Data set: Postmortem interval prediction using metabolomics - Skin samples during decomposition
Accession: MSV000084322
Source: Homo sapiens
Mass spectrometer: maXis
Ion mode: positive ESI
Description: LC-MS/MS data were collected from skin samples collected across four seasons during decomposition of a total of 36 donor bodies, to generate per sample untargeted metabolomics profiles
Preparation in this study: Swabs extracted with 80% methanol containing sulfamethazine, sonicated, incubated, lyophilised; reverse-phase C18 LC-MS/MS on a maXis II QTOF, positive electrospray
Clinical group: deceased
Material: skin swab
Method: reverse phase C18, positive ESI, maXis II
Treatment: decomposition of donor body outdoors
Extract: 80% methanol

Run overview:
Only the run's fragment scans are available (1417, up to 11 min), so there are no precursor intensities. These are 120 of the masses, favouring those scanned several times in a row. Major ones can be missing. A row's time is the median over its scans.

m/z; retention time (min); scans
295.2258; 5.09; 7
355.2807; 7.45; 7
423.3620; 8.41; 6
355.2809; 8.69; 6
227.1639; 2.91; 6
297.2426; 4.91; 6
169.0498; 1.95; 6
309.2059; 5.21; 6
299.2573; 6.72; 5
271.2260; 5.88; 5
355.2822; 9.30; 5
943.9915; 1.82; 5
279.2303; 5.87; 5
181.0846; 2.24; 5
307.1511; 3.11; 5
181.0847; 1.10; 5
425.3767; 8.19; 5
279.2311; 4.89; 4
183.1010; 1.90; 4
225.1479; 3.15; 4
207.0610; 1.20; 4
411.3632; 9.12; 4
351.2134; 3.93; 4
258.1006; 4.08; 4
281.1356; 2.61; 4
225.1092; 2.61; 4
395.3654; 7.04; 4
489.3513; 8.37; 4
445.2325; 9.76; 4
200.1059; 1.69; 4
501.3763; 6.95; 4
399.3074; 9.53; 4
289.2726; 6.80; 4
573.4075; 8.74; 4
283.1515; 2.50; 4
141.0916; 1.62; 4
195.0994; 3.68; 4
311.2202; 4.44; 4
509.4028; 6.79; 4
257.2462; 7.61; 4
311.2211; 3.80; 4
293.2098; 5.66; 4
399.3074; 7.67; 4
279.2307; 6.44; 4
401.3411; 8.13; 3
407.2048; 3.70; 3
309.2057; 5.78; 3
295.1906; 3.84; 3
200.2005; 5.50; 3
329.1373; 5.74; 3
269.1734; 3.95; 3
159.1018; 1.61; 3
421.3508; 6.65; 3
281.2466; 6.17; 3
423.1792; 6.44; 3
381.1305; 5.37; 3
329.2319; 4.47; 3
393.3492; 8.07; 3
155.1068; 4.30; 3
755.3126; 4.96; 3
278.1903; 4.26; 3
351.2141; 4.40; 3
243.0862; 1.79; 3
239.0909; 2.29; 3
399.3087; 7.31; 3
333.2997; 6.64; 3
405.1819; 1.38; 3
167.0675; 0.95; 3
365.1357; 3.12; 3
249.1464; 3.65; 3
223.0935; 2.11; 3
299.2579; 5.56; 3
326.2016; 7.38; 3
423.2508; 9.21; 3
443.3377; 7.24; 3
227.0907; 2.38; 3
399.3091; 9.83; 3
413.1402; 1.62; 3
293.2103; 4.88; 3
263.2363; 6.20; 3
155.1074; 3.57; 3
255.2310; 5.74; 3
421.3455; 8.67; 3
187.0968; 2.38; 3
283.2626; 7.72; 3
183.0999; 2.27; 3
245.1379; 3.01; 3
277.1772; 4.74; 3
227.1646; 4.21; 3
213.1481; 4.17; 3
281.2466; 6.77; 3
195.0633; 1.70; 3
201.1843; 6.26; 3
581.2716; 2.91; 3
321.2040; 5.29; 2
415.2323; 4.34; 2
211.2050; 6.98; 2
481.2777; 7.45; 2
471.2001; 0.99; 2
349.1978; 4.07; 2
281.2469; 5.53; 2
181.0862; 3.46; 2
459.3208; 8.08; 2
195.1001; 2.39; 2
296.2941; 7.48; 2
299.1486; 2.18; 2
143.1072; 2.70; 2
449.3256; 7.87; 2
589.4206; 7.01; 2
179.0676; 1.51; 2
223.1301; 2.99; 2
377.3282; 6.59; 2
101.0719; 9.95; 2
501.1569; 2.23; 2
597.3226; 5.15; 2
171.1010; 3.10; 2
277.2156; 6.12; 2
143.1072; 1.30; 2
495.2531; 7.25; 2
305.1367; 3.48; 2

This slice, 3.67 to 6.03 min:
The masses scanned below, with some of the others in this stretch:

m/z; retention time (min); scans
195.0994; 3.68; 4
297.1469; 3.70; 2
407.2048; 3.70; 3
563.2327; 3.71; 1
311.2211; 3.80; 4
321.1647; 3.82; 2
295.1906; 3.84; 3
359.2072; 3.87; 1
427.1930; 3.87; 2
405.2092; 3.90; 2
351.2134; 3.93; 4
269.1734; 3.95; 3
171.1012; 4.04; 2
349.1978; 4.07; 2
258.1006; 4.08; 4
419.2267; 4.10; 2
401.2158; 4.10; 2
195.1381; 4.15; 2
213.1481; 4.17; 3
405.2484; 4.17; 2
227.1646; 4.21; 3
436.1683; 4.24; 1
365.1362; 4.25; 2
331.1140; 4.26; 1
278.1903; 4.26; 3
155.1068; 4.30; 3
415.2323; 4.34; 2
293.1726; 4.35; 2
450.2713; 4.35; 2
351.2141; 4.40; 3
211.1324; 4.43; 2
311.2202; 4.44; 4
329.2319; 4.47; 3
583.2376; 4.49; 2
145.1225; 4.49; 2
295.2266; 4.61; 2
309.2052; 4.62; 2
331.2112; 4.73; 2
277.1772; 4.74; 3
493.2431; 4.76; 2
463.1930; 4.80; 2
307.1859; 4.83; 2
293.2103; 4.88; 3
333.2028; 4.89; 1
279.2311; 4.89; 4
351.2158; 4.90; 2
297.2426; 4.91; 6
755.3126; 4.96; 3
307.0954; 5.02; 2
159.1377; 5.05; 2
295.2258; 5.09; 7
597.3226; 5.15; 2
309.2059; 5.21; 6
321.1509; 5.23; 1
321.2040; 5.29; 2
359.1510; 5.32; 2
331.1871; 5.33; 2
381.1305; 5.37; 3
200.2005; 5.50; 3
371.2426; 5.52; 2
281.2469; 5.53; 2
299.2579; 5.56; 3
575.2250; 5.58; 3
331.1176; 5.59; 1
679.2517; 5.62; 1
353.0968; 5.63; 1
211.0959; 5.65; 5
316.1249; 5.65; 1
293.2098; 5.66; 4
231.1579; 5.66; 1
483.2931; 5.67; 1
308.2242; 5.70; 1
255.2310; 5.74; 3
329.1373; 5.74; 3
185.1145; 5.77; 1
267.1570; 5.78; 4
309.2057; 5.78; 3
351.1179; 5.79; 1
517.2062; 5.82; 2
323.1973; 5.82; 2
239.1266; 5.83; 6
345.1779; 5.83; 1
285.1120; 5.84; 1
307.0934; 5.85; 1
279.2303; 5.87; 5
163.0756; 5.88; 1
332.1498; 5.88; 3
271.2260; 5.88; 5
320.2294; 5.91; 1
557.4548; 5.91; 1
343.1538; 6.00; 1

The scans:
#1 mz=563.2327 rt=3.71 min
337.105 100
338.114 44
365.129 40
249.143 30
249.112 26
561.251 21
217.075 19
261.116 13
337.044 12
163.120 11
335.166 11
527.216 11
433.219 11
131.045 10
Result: Neutral losses: 2 H2O to 527.216. No confident formula. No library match.

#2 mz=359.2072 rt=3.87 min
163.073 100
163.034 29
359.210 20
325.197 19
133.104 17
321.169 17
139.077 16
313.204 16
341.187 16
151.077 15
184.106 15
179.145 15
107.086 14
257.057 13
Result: Neutral losses: CH2O2 to 313.204, C6H12O6 to 179.145. By mass alone: 107.086 C8H11+. No confident formula. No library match.

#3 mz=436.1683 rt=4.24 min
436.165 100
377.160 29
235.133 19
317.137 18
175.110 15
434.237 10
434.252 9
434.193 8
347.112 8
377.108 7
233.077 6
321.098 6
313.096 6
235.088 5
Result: Formula candidates: C24H26N3O3S+, score 0.09. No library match.

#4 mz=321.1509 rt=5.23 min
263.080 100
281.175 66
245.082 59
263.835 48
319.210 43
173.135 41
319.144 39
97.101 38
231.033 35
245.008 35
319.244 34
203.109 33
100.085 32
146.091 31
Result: By mass alone: 146.091 C5H12N3O2+, 97.101 C7H13+. No confident formula. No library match.

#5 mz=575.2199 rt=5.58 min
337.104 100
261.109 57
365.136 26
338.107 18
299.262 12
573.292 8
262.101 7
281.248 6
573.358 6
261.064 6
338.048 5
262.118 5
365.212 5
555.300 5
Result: Ion formula probably C31H36NaO9+.
Peak assignments: 261.109 C13H18NaO4+

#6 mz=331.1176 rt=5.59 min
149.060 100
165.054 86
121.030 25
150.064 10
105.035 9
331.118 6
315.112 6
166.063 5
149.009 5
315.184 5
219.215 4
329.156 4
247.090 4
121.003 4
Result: C18H19O6+; most likely C18H18O6 as [M+H]+. No structure assigned. This scan alone may not settle the call.
Peak assignments: 105.035 C7H5O+; 121.030 C7H5O2+; 149.009 C4H5O6+ loss of C14H14; 149.060 C9H9O2+ loss of C9H10O4; 165.054 C9H9O3+ loss of C9H10O3; 331.118 precursor
Possible structures for C18H18O6 [M+H]+ (probability): O=C(OCCOCCOC(=O)c1ccc(O)cc1)c1ccccc1 (in silico) (7%); O=C(OCCOCCOC(=O)c1ccccc1O)c1ccccc1 (in silico) (4%); something else (89%)

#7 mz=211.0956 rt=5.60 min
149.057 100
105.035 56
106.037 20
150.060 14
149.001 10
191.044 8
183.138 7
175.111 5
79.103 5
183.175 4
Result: Composition C11H15O4+; not identified further. This scan alone may not settle the call. Some main peaks are unassigned, so the spectrum may be mixed.

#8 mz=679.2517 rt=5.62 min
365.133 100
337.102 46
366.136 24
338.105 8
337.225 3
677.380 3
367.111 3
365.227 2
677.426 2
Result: C38H40NaO10+; most likely C19H20O5 as [2M+Na]+. No structure assigned. This ion alone may not settle the call.

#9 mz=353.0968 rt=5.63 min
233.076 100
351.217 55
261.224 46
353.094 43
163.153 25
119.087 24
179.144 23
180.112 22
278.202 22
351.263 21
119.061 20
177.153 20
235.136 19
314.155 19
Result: Appears at about the same time as scan 6, and the two masses fit one molecule, C18H18O6, as [M+H]+ there and [M+Na]+ here. So this ion is probably C18H18NaO6+.

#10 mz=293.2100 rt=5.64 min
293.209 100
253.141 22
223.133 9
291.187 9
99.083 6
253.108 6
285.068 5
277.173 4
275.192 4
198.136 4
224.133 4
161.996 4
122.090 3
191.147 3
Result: Ion formula probably C18H29O3+. This scan alone may not settle the call.

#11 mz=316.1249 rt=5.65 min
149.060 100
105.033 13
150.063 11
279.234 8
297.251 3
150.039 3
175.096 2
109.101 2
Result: Tentatively Diethylene glycol dibenzoate, O=C(OCCOCCOC(=O)c1ccccc1)c1ccccc1 (C18H18O5, [M+H]+). What was isolated is the M+1 isotope of that ion.

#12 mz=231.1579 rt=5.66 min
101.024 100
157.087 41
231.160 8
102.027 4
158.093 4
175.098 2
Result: Likely Dibutyl succinate, CCCCOC(=O)CCC(=O)OCCCC (C12H22O4, [M+H]+).
Peak assignments: 101.024 C4H5O3+ loss of C8H18O; 157.087 C8H13O3+ loss of C4H10O; 231.160 precursor
Possible structures for C12H22O4 [M+H]+ (probability): Dibutyl succinate, CCCCOC(=O)CCC(=O)OCCCC (82%); something else (18%)

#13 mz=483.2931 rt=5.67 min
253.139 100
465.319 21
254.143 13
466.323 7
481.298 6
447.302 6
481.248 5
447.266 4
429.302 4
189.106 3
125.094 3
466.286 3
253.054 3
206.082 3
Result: Appears at about the same time as scan 12, and together they fit one molecule, C12H22O4, as [M+H]+ there and [2M+Na]+ here. That would make the ion C24H44NaO8+.
Peak assignments: 253.139 C12H22NaO4+

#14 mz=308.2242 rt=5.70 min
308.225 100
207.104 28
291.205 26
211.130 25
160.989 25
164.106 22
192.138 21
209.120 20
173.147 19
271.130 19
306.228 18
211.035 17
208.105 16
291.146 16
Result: Ion formula probably C18H30NO3+. This scan alone may not settle the call. Some main peaks are unassigned, so the spectrum may be mixed.

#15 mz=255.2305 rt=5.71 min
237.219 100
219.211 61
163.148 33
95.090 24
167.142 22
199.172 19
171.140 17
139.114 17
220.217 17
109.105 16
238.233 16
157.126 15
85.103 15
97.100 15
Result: Composition C16H31O2+; not identified further.

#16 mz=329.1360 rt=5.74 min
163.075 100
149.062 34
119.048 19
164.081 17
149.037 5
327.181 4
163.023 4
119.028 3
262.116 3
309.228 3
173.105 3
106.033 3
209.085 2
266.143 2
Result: Ion formula probably C19H21O5+. This scan alone may not settle the call.
Peak assignments: 119.048 C8H7O+; 163.075 C10H11O2+ loss of C9H10O3

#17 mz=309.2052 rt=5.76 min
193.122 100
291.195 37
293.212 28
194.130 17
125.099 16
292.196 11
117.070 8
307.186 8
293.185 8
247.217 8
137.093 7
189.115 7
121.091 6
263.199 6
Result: A weak lead: FA 18:4;O2, C18H28O4, [M+H]+.
Peak assignments: 117.070 C9H9+ loss of C9H20O4; 193.122 C12H17O2+ loss of C6H12O2; 263.199 C17H27O2+ loss of CH2O2; 291.195 C18H27O3+ loss of H2O

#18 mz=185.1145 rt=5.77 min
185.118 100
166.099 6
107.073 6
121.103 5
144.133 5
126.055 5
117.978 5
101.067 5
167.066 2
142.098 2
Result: Ion formula probably C10H17O3+. This scan alone may not settle the call.

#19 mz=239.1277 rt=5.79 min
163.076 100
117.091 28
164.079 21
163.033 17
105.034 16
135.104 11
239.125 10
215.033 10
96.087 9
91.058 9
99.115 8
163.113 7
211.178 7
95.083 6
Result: C13H19O4+; most likely C13H18O4 as [M+H]+. No structure assigned. This scan alone may not settle the call.
Peak assignments: 99.115 C7H15+ loss of C6H4O4; 105.034 C7H5O+ loss of C6H14O3; 117.091 C6H13O2+ loss of C7H6O2; 163.076 C10H11O2+ loss of C3H8O2; 163.113 C11H15O+ loss of C2H4O3
Possible structures for C13H18O4 [M+H]+ (probability): 1-(2-hydroxypropoxy)propan-2-yl benzoate, CC(O)COCC(C)OC(=O)c1ccccc1 (29%); 1-(1-hydroxypropan-2-yloxy)propan-2-yl benzoate, CC(CO)OCC(C)OC(=O)c1ccccc1 (6%); something else (65%)

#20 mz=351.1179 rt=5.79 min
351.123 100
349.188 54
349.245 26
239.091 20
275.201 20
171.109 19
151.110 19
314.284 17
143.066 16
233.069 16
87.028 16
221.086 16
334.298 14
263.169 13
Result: Ion formula probably C19H20NaO5+. This ion alone may not settle the call.

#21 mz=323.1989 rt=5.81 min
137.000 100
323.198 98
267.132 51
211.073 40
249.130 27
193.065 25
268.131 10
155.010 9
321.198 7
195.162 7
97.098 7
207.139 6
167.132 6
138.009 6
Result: Tentatively butyl 3-dibutoxyphosphorylpropanoate, CCCCOC(=O)CCP(=O)(OCCCC)OCCCC (C15H31O5P, [M+H]+). Class: Organic phosphonic acids and derivatives. This scan alone may not settle the call.
Peak assignments: 137.000 C3H6O4P+ loss of C12H26O; 155.010 C3H8O5P+ loss of C12H24; 207.139 C13H19O2+; 211.073 C7H16O5P+ loss of C8H16; 323.198 precursor
Possible structures for C15H31O5P [M+H]+ (probability): butyl 3-dibutoxyphosphorylpropanoate, CCCCOC(=O)CCP(=O)(OCCCC)OCCCC (66%); something else (34%)

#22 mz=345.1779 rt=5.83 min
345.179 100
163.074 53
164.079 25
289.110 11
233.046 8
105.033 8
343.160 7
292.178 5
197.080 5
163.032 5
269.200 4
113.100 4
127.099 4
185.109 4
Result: Elutes with scan 21, and together they fit one molecule, C15H31O5P, as [M+H]+ there and [M+Na]+ here. Without that clue: Ion formula probably C19H25N2O4+. This scan alone may not settle the call.
Peak assignments: 105.033 C7H5O+; 163.074 C10H11O2+ loss of C9H14N2O2; 185.109 C12H13N2+ loss of C7H12O4; 197.080 C10H13O4+ loss of C9H12N2; 345.179 precursor

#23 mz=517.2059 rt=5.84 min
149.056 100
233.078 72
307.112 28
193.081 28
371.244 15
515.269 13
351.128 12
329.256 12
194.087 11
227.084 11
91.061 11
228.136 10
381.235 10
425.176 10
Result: Ion formula probably C27H33O10+. This scan alone may not settle the call. Some main peaks are unassigned, so the spectrum may be mixed.

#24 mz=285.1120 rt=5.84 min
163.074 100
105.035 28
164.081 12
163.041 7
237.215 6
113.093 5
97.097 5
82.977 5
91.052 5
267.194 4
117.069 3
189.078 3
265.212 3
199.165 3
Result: C17H17O4+; most likely C17H16O4 as [M+H]+. No structure assigned. This scan alone may not settle the call.
Peak assignments: 105.035 C7H5O+ loss of C10H12O3; 163.074 C10H11O2+ loss of C7H6O2
Possible structures for C17H16O4 [M+H]+ (probability): CC(COC(=O)c1ccccc1)OC(=O)c1ccccc1 (35%); 3-benzoyloxypropyl benzoate, O=C(OCCCOC(=O)c1ccccc1)c1ccccc1 (7%); something else (58%)

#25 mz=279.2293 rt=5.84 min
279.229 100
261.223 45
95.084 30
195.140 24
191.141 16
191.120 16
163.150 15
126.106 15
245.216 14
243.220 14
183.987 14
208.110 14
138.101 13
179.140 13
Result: Composition C18H31O2+; not identified further. This scan alone may not settle the call.

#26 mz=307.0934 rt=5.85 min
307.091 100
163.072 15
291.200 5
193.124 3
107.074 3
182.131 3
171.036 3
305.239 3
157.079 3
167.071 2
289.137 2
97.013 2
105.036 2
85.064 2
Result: Elutes with scan 24, and together they fit one molecule, C17H16O4, as [M+H]+ there and [M+Na]+ here. That would make the ion C17H16NaO4+.

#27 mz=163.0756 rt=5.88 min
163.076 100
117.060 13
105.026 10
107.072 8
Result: Composition C10H11O2+; not identified further. This scan alone may not settle the call.

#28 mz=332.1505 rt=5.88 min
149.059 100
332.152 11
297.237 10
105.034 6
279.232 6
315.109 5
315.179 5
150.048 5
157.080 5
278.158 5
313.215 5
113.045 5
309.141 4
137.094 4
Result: [M+NH4]+ of C18H18O5: Diethylene glycol dibenzoate, O=C(OCCOCCOC(=O)c1ccccc1)c1ccccc1. This scan alone may not settle the call.
Peak assignments: 105.034 C7H5O+ benzoyl; 149.059 C9H9O2+ loss of C9H13NO3; 332.152 precursor
Possible structures for C18H18O5 [M+NH4]+ (probability): Diethylene glycol dibenzoate, O=C(OCCOCCOC(=O)c1ccccc1)c1ccccc1 (91%); something else (9%)

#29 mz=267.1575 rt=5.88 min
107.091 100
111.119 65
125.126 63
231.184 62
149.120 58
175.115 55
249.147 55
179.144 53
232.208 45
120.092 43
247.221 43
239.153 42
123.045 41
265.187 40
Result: Neutral losses: H2O to 249.147. By mass alone: 111.119 C8H15+. No confident formula. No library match.

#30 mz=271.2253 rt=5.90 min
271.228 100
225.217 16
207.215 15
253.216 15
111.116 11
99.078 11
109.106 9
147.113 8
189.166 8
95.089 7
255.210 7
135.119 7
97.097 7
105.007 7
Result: Ion formula probably C16H31O3+.

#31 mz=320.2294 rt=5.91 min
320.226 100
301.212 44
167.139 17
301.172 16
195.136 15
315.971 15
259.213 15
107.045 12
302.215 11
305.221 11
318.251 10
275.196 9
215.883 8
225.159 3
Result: Ion formula probably C20H31O3+. What was isolated is the M+1 isotope of that ion.

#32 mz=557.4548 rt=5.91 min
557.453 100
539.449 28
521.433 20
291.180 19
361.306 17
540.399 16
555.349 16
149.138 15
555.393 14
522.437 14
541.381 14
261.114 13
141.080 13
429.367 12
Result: Ion formula probably C36H61O4+.

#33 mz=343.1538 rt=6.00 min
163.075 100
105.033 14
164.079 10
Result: Tentatively Di(propylene glycol) dibenzoate, CC(COCC(C)OC(=O)c1ccccc1)OC(=O)c1ccccc1 (C20H22O5, [M+H]+). Class: Benzene and substituted derivatives.
Peak assignments: 105.033 C7H5O+; 163.075 C10H11O2+ loss of C10H12O3
Possible structures for C20H22O5 [M+H]+ (probability): Di(propylene glycol) dibenzoate, CC(COCC(C)OC(=O)c1ccccc1)OC(=O)c1ccccc1 (61%); 2-(2-benzoyloxypropoxy)propyl benzoate, CC(COC(=O)c1ccccc1)OCC(C)OC(=O)c1ccccc1 (11%); 3-(3-benzoyloxypropoxy)propyl benzoate, O=C(OCCCOCCCOC(=O)c1ccccc1)c1ccccc1 (10%); 2-(1-benzoyloxypropan-2-yloxy)propyl benzoate, CC(COC(=O)c1ccccc1)OC(C)COC(=O)c1ccccc1 (9%); something else (9%)

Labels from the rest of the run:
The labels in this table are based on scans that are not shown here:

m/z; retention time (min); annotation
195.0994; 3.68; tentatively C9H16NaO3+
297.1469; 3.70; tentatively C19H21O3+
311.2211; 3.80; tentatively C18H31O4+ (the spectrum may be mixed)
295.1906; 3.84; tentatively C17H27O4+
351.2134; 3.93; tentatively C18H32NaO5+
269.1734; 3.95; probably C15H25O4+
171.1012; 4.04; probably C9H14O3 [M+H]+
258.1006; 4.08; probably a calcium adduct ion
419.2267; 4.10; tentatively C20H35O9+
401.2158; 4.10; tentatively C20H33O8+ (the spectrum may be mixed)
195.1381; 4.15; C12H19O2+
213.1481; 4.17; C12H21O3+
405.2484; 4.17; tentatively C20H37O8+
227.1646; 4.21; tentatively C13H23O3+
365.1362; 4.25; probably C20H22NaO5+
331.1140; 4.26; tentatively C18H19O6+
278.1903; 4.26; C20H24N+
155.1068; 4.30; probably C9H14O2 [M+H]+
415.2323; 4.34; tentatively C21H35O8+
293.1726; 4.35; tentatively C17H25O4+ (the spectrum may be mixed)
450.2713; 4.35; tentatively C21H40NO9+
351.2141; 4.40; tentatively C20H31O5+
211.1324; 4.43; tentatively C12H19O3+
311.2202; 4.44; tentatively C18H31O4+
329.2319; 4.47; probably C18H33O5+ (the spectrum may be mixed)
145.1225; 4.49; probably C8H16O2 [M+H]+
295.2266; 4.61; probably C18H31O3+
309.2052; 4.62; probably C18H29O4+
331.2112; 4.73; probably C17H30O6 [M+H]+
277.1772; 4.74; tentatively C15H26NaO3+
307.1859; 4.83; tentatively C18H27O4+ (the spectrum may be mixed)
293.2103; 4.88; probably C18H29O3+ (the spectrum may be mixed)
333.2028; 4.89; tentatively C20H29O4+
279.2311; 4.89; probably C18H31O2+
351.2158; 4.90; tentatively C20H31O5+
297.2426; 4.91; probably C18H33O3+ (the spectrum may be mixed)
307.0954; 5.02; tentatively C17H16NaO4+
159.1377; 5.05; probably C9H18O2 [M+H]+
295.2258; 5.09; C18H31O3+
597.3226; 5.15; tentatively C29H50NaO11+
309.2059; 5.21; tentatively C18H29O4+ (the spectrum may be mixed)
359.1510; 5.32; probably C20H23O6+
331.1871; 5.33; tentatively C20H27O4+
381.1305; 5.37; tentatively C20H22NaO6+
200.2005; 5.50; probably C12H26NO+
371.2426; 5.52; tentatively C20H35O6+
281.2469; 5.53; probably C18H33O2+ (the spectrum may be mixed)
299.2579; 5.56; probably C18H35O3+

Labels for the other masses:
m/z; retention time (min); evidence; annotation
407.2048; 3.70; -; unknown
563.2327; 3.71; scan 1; unknown
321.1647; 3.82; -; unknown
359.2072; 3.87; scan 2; unknown
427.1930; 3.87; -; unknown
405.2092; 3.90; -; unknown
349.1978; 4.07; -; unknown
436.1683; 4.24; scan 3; unknown
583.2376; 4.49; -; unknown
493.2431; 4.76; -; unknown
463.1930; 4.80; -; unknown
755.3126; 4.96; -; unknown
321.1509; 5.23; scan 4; unknown
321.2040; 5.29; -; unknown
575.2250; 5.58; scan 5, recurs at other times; tentatively C31H36NaO9+ (perhaps background, or a peak's tail)
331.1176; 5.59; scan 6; probably C18H18O6 [M+H]+
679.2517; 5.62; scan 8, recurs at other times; probably C19H20O5 [2M+Na]+ (perhaps background, or a peak's tail)
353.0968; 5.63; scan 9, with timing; probably [M+Na]+ of the molecule that gives 331.1176 (C18H18O6)
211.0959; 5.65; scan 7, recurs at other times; probably C11H15O4+ (the spectrum may be mixed) (perhaps background, or a peak's tail)
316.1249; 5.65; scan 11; perhaps an isotope peak of C18H19O5+
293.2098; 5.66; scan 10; tentatively C18H29O3+
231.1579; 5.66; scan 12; likely Dibutyl succinate, C12H22O4 [M+H]+, usually a lab contaminant
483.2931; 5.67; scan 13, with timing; probably [2M+Na]+ of the molecule that gives 231.1579 (likely Dibutyl succinate), usually a lab contaminant
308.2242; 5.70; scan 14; tentatively C18H30NO3+ (the spectrum may be mixed)
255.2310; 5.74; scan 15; probably C16H31O2+
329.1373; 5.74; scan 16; tentatively C19H21O5+
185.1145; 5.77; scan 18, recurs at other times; tentatively C10H17O3+ (perhaps background, or a peak's tail)
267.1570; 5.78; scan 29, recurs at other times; unknown (perhaps background, or a peak's tail)
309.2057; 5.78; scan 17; tentatively FA 18:4;O2, C18H28O4 [M+H]+
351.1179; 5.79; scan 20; tentatively C19H20NaO5+
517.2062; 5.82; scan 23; tentatively C27H33O10+ (the spectrum may be mixed)
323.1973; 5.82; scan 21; tentatively butyl 3-dibutoxyphosphorylpropanoate, C15H31O5P [M+H]+, usually a lab contaminant
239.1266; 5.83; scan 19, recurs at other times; probably C13H18O4 [M+H]+ (perhaps background, or a peak's tail)
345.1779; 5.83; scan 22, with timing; tentatively C19H25N2O4+, though it may just be [M+Na]+ of the molecule that gives 323.1973 (tentatively butyl 3-dibutoxyphosphorylpropanoate), usually a lab contaminant
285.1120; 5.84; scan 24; probably C17H16O4 [M+H]+
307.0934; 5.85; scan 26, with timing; probably [M+Na]+ of the molecule that gives 285.1120 (C17H16O4)
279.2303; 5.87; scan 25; probably C18H31O2+
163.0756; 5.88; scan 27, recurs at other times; probably C10H11O2+ (perhaps background, or a peak's tail)
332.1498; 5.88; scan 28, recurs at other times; likely Diethylene glycol dibenzoate, C18H18O5 [M+NH4]+, usually a lab contaminant (perhaps background, or a peak's tail)
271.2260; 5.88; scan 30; tentatively C16H31O3+
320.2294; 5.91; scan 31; perhaps an isotope peak of C20H31O3+
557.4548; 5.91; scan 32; tentatively C36H61O4+
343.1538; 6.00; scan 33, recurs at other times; tentatively Di(propylene glycol) dibenzoate, C20H22O5 [M+H]+, usually a lab contaminant (perhaps background, or a peak's tail)

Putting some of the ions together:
- At 5.59 min, 2 masses probably come from one molecule, C18H18O6: 331.1176 [M+H]+ and 353.0968 [M+Na]+.
- At 5.66 min, 2 masses probably come from one molecule, likely Dibutyl succinate (C12H22O4), usually a lab contaminant: 231.1579 [M+H]+ and 483.2931 [2M+Na]+.
- At 5.84 min, 2 masses probably come from one molecule, C17H16O4: 285.1120 [M+H]+ and 307.0934 [M+Na]+.